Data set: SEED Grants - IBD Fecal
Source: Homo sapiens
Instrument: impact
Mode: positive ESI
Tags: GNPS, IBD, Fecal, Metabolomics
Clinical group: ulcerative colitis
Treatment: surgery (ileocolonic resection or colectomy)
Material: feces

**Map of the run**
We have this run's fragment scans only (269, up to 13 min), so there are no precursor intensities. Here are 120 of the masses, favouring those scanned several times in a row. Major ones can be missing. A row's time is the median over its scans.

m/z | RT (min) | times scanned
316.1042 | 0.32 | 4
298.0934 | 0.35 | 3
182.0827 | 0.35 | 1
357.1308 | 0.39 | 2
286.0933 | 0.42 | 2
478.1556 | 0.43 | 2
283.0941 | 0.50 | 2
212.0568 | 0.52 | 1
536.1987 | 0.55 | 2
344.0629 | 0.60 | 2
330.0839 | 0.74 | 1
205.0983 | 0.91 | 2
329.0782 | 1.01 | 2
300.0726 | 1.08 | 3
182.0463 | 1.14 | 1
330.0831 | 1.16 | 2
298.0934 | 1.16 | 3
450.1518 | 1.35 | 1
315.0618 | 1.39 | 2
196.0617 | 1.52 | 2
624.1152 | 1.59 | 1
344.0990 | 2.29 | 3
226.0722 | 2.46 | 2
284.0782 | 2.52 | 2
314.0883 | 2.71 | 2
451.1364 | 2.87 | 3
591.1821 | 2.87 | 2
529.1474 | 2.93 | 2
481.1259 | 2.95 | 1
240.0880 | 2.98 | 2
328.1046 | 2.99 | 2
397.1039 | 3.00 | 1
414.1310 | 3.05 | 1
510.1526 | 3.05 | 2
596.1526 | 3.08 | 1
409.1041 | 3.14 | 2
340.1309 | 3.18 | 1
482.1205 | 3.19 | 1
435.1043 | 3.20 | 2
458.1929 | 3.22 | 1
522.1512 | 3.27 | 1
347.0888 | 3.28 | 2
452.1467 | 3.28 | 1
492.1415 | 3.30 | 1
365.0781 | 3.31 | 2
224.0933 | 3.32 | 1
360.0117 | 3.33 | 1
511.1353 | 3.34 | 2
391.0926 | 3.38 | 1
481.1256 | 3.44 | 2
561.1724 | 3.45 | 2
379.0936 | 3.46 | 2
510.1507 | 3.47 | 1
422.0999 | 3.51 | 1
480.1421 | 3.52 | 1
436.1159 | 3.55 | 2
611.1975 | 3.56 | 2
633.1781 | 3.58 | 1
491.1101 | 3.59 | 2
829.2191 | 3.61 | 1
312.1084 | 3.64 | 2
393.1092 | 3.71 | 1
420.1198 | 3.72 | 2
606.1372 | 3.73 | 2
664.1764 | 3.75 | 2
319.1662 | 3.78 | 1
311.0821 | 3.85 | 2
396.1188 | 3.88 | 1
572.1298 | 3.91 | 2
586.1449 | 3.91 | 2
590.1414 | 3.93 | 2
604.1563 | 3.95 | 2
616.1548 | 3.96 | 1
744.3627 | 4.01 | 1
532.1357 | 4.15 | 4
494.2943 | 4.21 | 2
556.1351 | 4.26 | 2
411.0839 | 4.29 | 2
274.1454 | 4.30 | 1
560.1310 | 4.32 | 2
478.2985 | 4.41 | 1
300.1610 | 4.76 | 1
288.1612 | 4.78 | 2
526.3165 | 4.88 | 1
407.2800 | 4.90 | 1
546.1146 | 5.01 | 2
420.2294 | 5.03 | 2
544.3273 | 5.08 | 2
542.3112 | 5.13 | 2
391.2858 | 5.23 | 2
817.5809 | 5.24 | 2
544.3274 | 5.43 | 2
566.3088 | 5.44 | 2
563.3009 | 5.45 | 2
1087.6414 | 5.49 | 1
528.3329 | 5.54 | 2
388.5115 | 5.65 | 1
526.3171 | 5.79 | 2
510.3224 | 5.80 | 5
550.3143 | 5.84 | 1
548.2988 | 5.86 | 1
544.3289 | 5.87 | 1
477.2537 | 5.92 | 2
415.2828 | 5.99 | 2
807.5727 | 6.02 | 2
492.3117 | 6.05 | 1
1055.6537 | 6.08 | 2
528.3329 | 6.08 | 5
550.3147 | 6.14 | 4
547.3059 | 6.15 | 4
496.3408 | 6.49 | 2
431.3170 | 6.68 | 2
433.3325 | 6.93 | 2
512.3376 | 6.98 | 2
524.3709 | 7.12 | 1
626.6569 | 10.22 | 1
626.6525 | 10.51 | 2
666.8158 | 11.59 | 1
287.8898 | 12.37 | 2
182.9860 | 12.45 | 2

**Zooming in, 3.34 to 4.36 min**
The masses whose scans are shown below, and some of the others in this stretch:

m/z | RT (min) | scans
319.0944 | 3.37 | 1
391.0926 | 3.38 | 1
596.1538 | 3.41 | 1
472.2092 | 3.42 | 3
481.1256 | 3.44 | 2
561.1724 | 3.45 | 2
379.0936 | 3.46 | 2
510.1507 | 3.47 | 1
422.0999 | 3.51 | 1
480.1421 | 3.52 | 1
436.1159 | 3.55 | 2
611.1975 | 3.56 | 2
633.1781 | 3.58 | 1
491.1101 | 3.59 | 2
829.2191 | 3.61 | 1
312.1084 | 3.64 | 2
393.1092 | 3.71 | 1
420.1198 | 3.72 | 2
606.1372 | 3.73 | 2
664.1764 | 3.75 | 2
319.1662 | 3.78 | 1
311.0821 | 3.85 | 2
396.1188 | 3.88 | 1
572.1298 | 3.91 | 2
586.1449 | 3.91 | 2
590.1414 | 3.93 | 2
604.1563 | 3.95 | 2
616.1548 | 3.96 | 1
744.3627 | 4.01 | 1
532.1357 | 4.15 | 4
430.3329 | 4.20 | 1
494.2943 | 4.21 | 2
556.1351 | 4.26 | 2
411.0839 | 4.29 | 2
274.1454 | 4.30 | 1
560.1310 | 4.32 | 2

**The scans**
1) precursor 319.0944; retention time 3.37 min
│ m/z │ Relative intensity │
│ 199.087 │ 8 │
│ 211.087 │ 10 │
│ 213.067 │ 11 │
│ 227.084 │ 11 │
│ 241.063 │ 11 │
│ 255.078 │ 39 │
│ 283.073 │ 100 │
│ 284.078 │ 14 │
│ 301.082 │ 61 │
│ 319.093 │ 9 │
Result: Ion C15H15N2O6+, likely [M+H]+ of C15H14N2O6; structure open.

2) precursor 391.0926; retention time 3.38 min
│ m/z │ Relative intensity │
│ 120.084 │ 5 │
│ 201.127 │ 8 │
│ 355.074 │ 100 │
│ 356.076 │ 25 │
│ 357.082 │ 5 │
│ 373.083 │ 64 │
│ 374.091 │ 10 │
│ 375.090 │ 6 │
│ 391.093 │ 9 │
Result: Assigned product ions: 373.083 C21H13N2O5+, 355.074 C21H11N2O4+. Ion C21H15N2O6+, likely [M+H]+ of C21H14N2O6; structure open.

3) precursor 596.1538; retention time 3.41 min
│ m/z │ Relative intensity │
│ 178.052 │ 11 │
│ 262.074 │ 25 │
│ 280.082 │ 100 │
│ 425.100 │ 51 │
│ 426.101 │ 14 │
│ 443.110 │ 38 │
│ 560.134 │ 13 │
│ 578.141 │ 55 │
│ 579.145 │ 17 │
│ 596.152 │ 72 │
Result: C30H20F2N7O5+ fits the precursor's mass; [M+H]+ of C30H19F2N7O5. Structure not assigned.

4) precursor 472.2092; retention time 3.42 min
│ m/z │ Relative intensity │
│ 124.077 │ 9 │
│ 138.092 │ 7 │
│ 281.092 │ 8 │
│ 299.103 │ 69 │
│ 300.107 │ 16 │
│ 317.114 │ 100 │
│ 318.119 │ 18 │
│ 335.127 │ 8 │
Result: Best ion formula, uncertain: C24H30N3O7+.

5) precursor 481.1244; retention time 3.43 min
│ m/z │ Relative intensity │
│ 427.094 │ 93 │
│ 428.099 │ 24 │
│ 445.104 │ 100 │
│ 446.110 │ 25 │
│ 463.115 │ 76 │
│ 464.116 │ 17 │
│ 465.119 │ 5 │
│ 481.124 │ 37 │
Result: Mass differences fit H2O to 463.115, 2 H2O to 445.104, 3 H2O to 427.094. Tentative formulas, best first: C18H25O15+, score 0.15. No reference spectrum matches.

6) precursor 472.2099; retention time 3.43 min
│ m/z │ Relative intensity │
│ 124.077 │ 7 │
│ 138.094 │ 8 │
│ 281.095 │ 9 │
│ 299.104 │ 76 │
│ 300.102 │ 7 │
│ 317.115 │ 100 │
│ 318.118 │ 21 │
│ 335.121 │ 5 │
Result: Fragment formulas: 317.115 C16H17N2O5+, 299.104 C16H15N2O4+, 281.095 C16H13N2O3+. Best ion formula, uncertain: C24H30N3O7+.

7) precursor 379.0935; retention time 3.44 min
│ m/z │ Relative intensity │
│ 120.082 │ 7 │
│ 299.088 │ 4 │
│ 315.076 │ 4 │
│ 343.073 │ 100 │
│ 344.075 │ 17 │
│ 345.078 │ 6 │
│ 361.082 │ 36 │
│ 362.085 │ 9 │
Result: Mass differences fit 2 H2O to 343.073. Assigned product ions: 361.082 C20H13N2O5+, 343.073 C20H11N2O4+. Best ion formula, uncertain: C20H15N2O6+.
Candidates for C20H14N2O6 [M+H]+, with the chance of each:
O=C1C=C(Nc2ccccc2C(=O)O)C(=O)C=C1Nc1ccccc1C(=O)O (0.34)
O=C(O)c1cc(N=C2C=CC(=Nc3ccc(O)c(C(=O)O)c3)C=C2)ccc1O (in silico) (0.05)
not listed (0.61)

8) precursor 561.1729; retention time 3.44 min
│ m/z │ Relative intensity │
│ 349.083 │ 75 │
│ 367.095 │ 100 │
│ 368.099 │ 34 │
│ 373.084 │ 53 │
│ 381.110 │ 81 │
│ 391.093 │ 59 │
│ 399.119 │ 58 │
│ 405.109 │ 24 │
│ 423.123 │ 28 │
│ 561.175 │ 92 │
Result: Mass differences fit C6H10O5 to 399.119, C6H12O6 to 381.110. Tentative formulas, best first: C26H29N2O12+, score 0.45. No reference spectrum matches.

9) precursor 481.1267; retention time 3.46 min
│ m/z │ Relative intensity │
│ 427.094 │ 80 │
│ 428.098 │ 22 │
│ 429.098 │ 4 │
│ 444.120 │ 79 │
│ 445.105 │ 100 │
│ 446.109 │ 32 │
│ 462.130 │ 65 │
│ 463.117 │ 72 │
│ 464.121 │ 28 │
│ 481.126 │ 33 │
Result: Mass differences fit H2O to 463.117, 2 H2O to 445.105, 3 H2O to 427.094. Formula: undetermined. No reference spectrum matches.

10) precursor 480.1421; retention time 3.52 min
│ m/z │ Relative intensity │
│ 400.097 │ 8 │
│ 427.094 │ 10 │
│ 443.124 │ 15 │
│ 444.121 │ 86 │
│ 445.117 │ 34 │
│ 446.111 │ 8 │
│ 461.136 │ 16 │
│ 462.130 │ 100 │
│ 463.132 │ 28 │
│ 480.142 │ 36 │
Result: Mass differences fit H2O to 462.130, 2 H2O to 444.121. Tentative formulas, best first: C22H24F2N3O5S+, score 0.21. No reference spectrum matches.

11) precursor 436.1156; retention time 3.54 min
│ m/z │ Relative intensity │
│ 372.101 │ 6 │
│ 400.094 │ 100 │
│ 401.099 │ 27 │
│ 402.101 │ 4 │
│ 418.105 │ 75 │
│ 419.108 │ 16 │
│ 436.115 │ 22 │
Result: Mass differences fit H2O to 418.105, 2 H2O to 400.094. Formula: undetermined. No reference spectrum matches.

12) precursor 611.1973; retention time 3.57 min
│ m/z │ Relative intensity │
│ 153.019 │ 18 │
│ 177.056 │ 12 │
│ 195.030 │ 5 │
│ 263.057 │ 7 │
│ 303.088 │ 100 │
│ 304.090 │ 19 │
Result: Fragment formulas: 303.088 C16H15O6+, 263.057 C13H11O6+, 177.056 C10H9O3+, 153.019 C7H5O4+. [M+H]+ of C28H34O15; a weak lead is Hesperidin, COc1ccc(C2CC(=O)c3c(O)cc(OC4OC(COC5OC(C)C(O)C(O)C5O)C(O)C(O)C4O)cc3O2)cc1O or something close to it. Class: Flavonoids.

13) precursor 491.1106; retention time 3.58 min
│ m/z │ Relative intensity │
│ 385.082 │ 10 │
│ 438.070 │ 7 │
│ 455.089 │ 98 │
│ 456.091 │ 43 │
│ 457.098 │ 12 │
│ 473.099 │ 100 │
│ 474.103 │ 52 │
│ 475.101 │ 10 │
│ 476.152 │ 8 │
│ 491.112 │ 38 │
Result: Mass differences fit H2O to 473.099, 2 H2O to 455.089. Formula: undetermined. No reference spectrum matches.

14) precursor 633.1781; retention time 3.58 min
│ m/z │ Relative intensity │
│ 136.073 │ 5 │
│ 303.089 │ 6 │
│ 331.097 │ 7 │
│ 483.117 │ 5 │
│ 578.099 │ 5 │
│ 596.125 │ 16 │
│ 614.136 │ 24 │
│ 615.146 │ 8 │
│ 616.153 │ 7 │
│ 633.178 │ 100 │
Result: Comes out with scan 12, and together they fit one molecule, C28H34O15, as [M+H]+ there and [M+Na]+ here. So this ion is probably C28H34NaO15+.

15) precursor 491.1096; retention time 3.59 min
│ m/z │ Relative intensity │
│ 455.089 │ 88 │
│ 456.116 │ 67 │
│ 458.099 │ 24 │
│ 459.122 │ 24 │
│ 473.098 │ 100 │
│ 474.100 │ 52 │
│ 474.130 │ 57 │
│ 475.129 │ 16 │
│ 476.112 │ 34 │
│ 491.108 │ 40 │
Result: Mass differences fit H2O to 473.098, 2 H2O to 455.089. Tentative formulas, best first: C20H22F3N2O7S+, score 0.08. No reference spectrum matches.

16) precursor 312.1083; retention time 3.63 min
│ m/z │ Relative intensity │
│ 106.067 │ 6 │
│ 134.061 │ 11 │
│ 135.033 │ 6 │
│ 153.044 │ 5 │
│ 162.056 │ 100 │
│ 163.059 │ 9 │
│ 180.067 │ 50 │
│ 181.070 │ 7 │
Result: Mass differences fit C5H8O4 to 180.067. Fragment formulas: 180.067 C9H10NO3+, 162.056 C9H8NO2+. Ion C14H18NO7+, likely [M+H]+ of C14H17NO7; structure open.

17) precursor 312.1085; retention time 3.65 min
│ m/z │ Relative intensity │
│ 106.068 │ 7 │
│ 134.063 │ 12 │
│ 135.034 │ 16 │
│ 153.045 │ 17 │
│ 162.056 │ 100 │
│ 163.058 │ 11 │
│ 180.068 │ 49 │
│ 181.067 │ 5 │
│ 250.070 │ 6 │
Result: Mass differences fit C5H8O4 to 180.068. Fragments: 180.068 C9H10NO3+, 162.056 C9H8NO2+. Ion C14H18NO7+, likely [M+H]+ of C14H17NO7; structure open.

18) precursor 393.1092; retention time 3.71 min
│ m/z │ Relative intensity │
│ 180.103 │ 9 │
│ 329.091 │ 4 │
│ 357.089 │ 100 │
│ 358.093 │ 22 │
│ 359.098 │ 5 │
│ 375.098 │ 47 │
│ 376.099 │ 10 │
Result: Mass differences fit H2O to 375.098, 2 H2O to 357.089. Fragments: 375.098 C21H15N2O5+, 357.089 C21H13N2O4+. Best ion formula, uncertain: C21H17N2O6+.
Candidates for C21H16N2O6 [M+H]+, with the chance of each:
O=C(O)c1cc(Nc2ccccc2C(=O)O)cc(Nc2ccccc2C(=O)O)c1 (in silico) (0.05)
2-anilino-5-(4-carboxyanilino)terephthalic acid, O=C(O)c1ccc(Nc2cc(C(=O)O)c(Nc3ccccc3)cc2C(=O)O)cc1 (0.04)
2,6-bis(2-carboxyanilino)benzoic acid, O=C(O)c1ccccc1Nc1cccc(Nc2ccccc2C(=O)O)c1C(=O)O (0.03)
not listed (0.88)

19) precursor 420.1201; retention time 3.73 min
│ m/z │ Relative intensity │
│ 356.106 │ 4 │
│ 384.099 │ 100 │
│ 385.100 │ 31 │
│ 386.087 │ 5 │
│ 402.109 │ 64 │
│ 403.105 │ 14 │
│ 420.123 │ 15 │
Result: Fragments: 402.109 C23H14F2N3O2+, 384.099 C23H12F2N3O+, 356.106 C21H14N3O3+. Formula only (level 4): ion C23H16F2N3O3+; adduct uncertain.

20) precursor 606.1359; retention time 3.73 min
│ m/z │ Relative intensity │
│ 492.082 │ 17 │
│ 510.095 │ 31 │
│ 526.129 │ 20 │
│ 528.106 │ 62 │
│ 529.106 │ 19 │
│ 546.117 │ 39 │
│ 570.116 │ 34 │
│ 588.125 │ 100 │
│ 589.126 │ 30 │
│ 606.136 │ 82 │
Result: Mass differences fit H2O to 588.125, 2 H2O to 570.116, C2H4O2 to 546.117. Formula: undetermined. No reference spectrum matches.

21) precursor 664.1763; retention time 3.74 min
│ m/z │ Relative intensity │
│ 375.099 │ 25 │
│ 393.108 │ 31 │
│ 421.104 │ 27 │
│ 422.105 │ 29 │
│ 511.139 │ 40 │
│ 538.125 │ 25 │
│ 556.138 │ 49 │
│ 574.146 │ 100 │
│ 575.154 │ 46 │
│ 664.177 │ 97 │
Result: Tentative formulas, best first: C26H34NO19+, score 0.28. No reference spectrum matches.

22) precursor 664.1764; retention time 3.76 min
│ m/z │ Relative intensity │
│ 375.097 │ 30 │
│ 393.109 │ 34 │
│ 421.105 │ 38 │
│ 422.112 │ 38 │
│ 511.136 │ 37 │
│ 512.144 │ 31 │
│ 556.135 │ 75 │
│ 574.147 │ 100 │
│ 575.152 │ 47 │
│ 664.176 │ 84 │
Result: Tentative formulas, best first: C26H34NO19+, score 0.42. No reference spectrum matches.

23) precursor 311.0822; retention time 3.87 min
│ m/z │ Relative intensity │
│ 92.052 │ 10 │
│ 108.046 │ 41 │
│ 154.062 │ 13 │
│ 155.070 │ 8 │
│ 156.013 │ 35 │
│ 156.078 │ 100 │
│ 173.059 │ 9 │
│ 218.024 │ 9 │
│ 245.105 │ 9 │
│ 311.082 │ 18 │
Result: Fragment formulas: 156.078 C6H10N3O2+, 156.013 C6H6NO2S+, 108.046 C6H6NO+. [M+H]+ of C12H14N4O4S, probably Sulfadimethoxine, COc1cc(NS(=O)(=O)c2ccc(N)cc2)nc(OC)n1. Class: Benzene and substituted derivatives.
Candidates for C12H14N4O4S [M+H]+, with the chance of each:
Sulfadimethoxine, COc1cc(NS(=O)(=O)c2ccc(N)cc2)nc(OC)n1 (0.79)
sulphamoprine, COc1cc(OC)nc(NS(=O)(=O)c2ccc(N)cc2)n1 (0.09)
Sulfadoxine, COc1ncnc(NS(=O)(=O)c2ccc(N)cc2)c1OC (0.05)
not listed (0.07)

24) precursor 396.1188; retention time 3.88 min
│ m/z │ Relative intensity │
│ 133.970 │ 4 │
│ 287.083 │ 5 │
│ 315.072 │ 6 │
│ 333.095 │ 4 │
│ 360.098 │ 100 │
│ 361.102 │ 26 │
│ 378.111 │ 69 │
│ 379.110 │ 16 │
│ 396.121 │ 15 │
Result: Mass differences fit H2O to 378.111, 2 H2O to 360.098. Tentative formulas, best first: C18H17F3N3O4+, score 0.46. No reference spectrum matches.

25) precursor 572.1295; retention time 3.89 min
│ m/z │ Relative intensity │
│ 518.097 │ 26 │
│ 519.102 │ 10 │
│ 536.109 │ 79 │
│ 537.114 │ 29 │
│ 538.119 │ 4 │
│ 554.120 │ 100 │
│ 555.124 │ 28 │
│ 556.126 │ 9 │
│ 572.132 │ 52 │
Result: Mass differences fit H2O to 554.120, 2 H2O to 536.109, 3 H2O to 518.097. Tentative formulas, best first: C23H26NO16+, score 0.67. Assuming C23H26NO16+: peaks explained: 554.120 C23H24NO15+, 536.109 C23H22NO14+, 518.097 C23H20NO13+. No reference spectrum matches.

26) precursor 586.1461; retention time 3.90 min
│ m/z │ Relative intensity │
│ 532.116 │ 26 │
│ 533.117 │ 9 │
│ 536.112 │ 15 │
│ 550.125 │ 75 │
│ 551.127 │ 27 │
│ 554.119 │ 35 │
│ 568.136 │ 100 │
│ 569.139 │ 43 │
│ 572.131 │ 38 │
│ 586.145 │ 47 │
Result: Mass differences fit H2O to 568.136, CH4O to 554.119, 2 H2O to 550.125, 3 H2O to 532.116. Formula: undetermined. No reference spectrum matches.

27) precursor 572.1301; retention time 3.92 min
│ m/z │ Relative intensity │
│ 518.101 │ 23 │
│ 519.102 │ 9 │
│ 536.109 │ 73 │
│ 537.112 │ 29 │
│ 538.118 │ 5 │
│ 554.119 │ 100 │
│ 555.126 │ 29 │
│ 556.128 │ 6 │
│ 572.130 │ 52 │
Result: Mass differences fit H2O to 554.119, 2 H2O to 536.109, 3 H2O to 518.101. Tentative formulas, best first: C27H28NO9P2+, score 0.78; C27H21F3N3O8+, score 0.20. Top candidate: [M+H]+ of C27H27NO9P2. Assuming C27H28NO9P2+: assigned product ions: 554.119 C27H26NO8P2+, 536.109 C27H24NO7P2+. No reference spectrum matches.

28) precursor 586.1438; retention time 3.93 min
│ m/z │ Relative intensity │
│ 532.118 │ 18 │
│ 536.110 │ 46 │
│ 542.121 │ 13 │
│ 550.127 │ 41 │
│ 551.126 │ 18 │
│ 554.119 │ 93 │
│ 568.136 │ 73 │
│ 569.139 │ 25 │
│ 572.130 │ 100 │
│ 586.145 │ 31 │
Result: Mass differences fit H2O to 568.136, CH4O to 554.119, 2 H2O to 550.127. Formula: undetermined. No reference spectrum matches.

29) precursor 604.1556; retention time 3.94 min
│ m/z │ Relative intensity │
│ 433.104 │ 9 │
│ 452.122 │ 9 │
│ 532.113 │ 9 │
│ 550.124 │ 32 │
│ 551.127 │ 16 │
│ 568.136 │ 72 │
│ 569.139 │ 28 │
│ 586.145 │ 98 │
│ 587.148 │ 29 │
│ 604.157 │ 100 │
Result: Mass differences fit H2O to 586.145, 2 H2O to 568.136, 3 H2O to 550.124. Tentative formulas, best first: C24H30NO17+, score 0.74. Assuming C24H30NO17+: assigned product ions: 586.145 C24H28NO16+, 568.136 C24H26NO15+, 550.124 C24H24NO14+, 452.122 C20H22NO11+. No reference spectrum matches.

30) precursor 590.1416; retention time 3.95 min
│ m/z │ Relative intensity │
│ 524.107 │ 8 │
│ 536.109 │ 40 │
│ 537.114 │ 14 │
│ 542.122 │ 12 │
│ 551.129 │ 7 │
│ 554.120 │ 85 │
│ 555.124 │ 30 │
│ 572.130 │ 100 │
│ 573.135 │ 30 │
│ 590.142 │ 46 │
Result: Mass differences fit H2O to 572.130, 2 H2O to 554.120, 3 H2O to 536.109. Tentative formulas, best first: C23H28NO17+, score 0.48. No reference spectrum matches.

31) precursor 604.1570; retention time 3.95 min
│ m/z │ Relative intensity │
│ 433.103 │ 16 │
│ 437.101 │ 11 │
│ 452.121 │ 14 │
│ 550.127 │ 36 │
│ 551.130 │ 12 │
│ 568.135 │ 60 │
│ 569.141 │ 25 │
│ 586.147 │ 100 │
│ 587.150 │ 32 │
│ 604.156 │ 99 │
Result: Mass differences fit H2O to 586.147, 2 H2O to 568.135, 3 H2O to 550.127. Tentative formulas, best first: C24H30NO17+, score 0.47. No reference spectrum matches.

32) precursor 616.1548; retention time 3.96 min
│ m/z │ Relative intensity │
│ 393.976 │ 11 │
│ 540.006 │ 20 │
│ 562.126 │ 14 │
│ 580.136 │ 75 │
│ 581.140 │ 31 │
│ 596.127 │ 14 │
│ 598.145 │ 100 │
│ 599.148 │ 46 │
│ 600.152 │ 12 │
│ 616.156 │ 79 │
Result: Mass differences fit H2O to 598.145, 2 H2O to 580.136, 3 H2O to 562.126. Tentative formulas, best first: C28H34BrF3NO6+, score 0.50. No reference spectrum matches.

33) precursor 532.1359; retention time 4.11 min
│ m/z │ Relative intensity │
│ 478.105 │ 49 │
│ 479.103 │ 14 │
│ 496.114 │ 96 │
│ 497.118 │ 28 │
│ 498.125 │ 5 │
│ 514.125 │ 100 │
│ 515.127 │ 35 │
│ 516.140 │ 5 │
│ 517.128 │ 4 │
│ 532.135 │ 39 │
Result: Mass differences fit H2O to 514.125, 2 H2O to 496.114, 3 H2O to 478.105. Tentative formulas, best first: C21H26NO15+, score 0.45. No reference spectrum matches.

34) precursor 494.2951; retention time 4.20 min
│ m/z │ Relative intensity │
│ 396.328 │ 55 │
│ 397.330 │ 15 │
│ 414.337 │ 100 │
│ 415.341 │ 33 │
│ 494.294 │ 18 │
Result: Mass differences fit SO3 to 414.337. Assigned product ions: 414.337 C27H44NO2+, 396.328 C27H42NO+. Ion C27H44NO5S+, likely [M+H]+ of C27H43NO5S; structure open.

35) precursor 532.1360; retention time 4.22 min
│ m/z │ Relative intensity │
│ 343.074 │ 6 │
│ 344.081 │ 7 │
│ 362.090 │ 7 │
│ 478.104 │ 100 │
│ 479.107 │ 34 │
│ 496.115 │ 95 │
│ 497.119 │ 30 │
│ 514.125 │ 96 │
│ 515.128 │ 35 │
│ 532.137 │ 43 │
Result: Mass differences fit H2O to 514.125, 2 H2O to 496.115, 3 H2O to 478.104. Tentative formulas, best first: C32H23NO5P+, score 0.44. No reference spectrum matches.

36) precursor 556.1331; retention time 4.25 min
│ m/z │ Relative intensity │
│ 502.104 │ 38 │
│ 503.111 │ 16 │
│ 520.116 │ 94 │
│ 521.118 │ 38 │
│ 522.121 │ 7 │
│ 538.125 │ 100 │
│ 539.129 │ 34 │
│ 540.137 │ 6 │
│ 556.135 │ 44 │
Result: Mass differences fit H2O to 538.125, 2 H2O to 520.116, 3 H2O to 502.104. Formula: undetermined. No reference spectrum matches.

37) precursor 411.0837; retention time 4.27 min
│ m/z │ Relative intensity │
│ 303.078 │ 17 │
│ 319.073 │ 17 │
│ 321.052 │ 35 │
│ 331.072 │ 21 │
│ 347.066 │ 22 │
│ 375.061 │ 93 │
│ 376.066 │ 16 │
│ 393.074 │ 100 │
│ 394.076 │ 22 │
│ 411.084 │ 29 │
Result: Mass differences fit H2O to 393.074, 2 H2O to 375.061, CH2O2 + H2O to 347.066. Peaks explained: 393.074 C20H13N2O7+, 375.061 C20H11N2O6+, 331.072 C19H11N2O4+, 321.052 C17H9N2O5+, 319.073 C18H11N2O4+, 303.078 C18H11N2O3+. Best ion formula, uncertain: C20H15N2O8+.
Candidates for C20H14N2O8 [M+H]+, with the chance of each:
O=C1C=C(Nc2ccc(O)c(C(=O)O)c2)C(=O)C=C1Nc1ccc(O)c(C(=O)O)c1 (0.29)
not listed (0.71)

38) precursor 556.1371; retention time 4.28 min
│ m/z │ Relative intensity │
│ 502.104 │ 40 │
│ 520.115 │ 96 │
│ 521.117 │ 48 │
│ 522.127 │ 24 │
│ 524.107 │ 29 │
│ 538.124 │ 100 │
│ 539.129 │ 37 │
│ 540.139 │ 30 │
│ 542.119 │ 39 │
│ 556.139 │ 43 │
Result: Mass differences fit 2 H2O to 520.115, 3 H2O to 502.104. Tentative formulas, best first: C34H23NO5P+, score 0.80. Assuming C34H23NO5P+: assigned product ions: 542.119 C33H21NO5P+, 538.124 C34H21NO4P+, 524.107 C33H19NO4P+, 520.115 C34H19NO3P+. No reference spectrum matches.

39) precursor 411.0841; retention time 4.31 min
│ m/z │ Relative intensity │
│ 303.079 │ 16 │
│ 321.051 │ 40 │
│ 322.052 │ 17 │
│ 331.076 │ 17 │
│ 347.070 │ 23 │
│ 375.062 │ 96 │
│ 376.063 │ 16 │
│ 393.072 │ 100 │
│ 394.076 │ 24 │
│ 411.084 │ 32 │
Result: Mass differences fit 2 H2O to 375.062, CH2O2 + H2O to 347.070. Assigned product ions: 393.072 C20H13N2O7+, 375.062 C20H11N2O6+, 347.070 C19H11N2O5+, 321.051 C17H9N2O5+. Best ion formula, uncertain: C20H15N2O8+.
Candidates for C20H14N2O8 [M+H]+, with the chance of each:
O=C1C=C(Nc2ccc(O)c(C(=O)O)c2)C(=O)C=C1Nc1ccc(O)c(C(=O)O)c1 (0.29)
not listed (0.71)

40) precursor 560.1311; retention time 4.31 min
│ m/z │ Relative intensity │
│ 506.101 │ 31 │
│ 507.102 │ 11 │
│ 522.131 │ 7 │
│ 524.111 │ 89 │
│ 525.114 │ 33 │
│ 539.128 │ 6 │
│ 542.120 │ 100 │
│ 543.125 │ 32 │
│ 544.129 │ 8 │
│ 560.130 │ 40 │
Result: Mass differences fit H2O to 542.120, 2 H2O to 524.111, 3 H2O to 506.101. Tentative formulas, best first: C30H21F3N3O3S+, score 0.23; C29H20F2N3O7+, score 0.18. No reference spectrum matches.

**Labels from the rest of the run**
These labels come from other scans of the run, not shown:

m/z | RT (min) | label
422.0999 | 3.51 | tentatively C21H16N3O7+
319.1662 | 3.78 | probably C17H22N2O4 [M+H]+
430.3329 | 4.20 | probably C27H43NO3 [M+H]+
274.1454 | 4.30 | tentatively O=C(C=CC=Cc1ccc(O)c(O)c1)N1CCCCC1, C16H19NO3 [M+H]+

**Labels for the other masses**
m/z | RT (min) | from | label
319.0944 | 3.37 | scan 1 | probably C15H14N2O6 [M+H]+
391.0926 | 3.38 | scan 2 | probably C21H14N2O6 [M+H]+
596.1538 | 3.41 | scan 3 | probably C30H19F2N7O5 [M+H]+
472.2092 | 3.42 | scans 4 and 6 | tentatively C24H30N3O7+
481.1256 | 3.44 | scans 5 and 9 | unknown
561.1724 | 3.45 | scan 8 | unknown
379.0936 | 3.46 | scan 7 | tentatively C20H15N2O6+
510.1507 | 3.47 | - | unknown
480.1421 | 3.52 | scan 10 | unknown
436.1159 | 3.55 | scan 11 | unknown
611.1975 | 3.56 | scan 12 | tentatively Hesperidin or an isomer, C28H34O15 [M+H]+
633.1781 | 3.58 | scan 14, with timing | probably [M+Na]+ of the molecule that gives 611.1975 (tentatively Hesperidin or an isomer)
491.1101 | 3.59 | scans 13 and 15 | unknown
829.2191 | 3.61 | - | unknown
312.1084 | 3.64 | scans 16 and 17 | probably C14H17NO7 [M+H]+
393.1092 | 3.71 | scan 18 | tentatively C21H17N2O6+
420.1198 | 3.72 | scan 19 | C23H16F2N3O3+
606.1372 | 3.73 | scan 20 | unknown
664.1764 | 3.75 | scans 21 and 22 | unknown
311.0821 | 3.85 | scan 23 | likely Sulfadimethoxine, C12H14N4O4S [M+H]+, often an added standard
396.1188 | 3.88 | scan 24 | unknown
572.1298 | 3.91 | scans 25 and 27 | unknown
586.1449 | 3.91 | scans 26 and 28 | unknown
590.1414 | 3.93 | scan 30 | unknown
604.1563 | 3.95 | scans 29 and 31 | unknown
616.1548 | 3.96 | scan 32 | unknown
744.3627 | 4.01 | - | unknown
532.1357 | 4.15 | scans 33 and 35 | unknown
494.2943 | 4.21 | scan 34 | probably C27H43NO5S [M+H]+
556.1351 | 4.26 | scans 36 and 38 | unknown
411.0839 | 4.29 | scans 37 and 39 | tentatively C20H15N2O8+
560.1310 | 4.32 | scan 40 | unknown

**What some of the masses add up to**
- At 3.56 min, 2 masses probably come from one molecule, tentatively Hesperidin or an isomer (C28H34O15): 611.1975 [M+H]+ and 633.1781 [M+Na]+.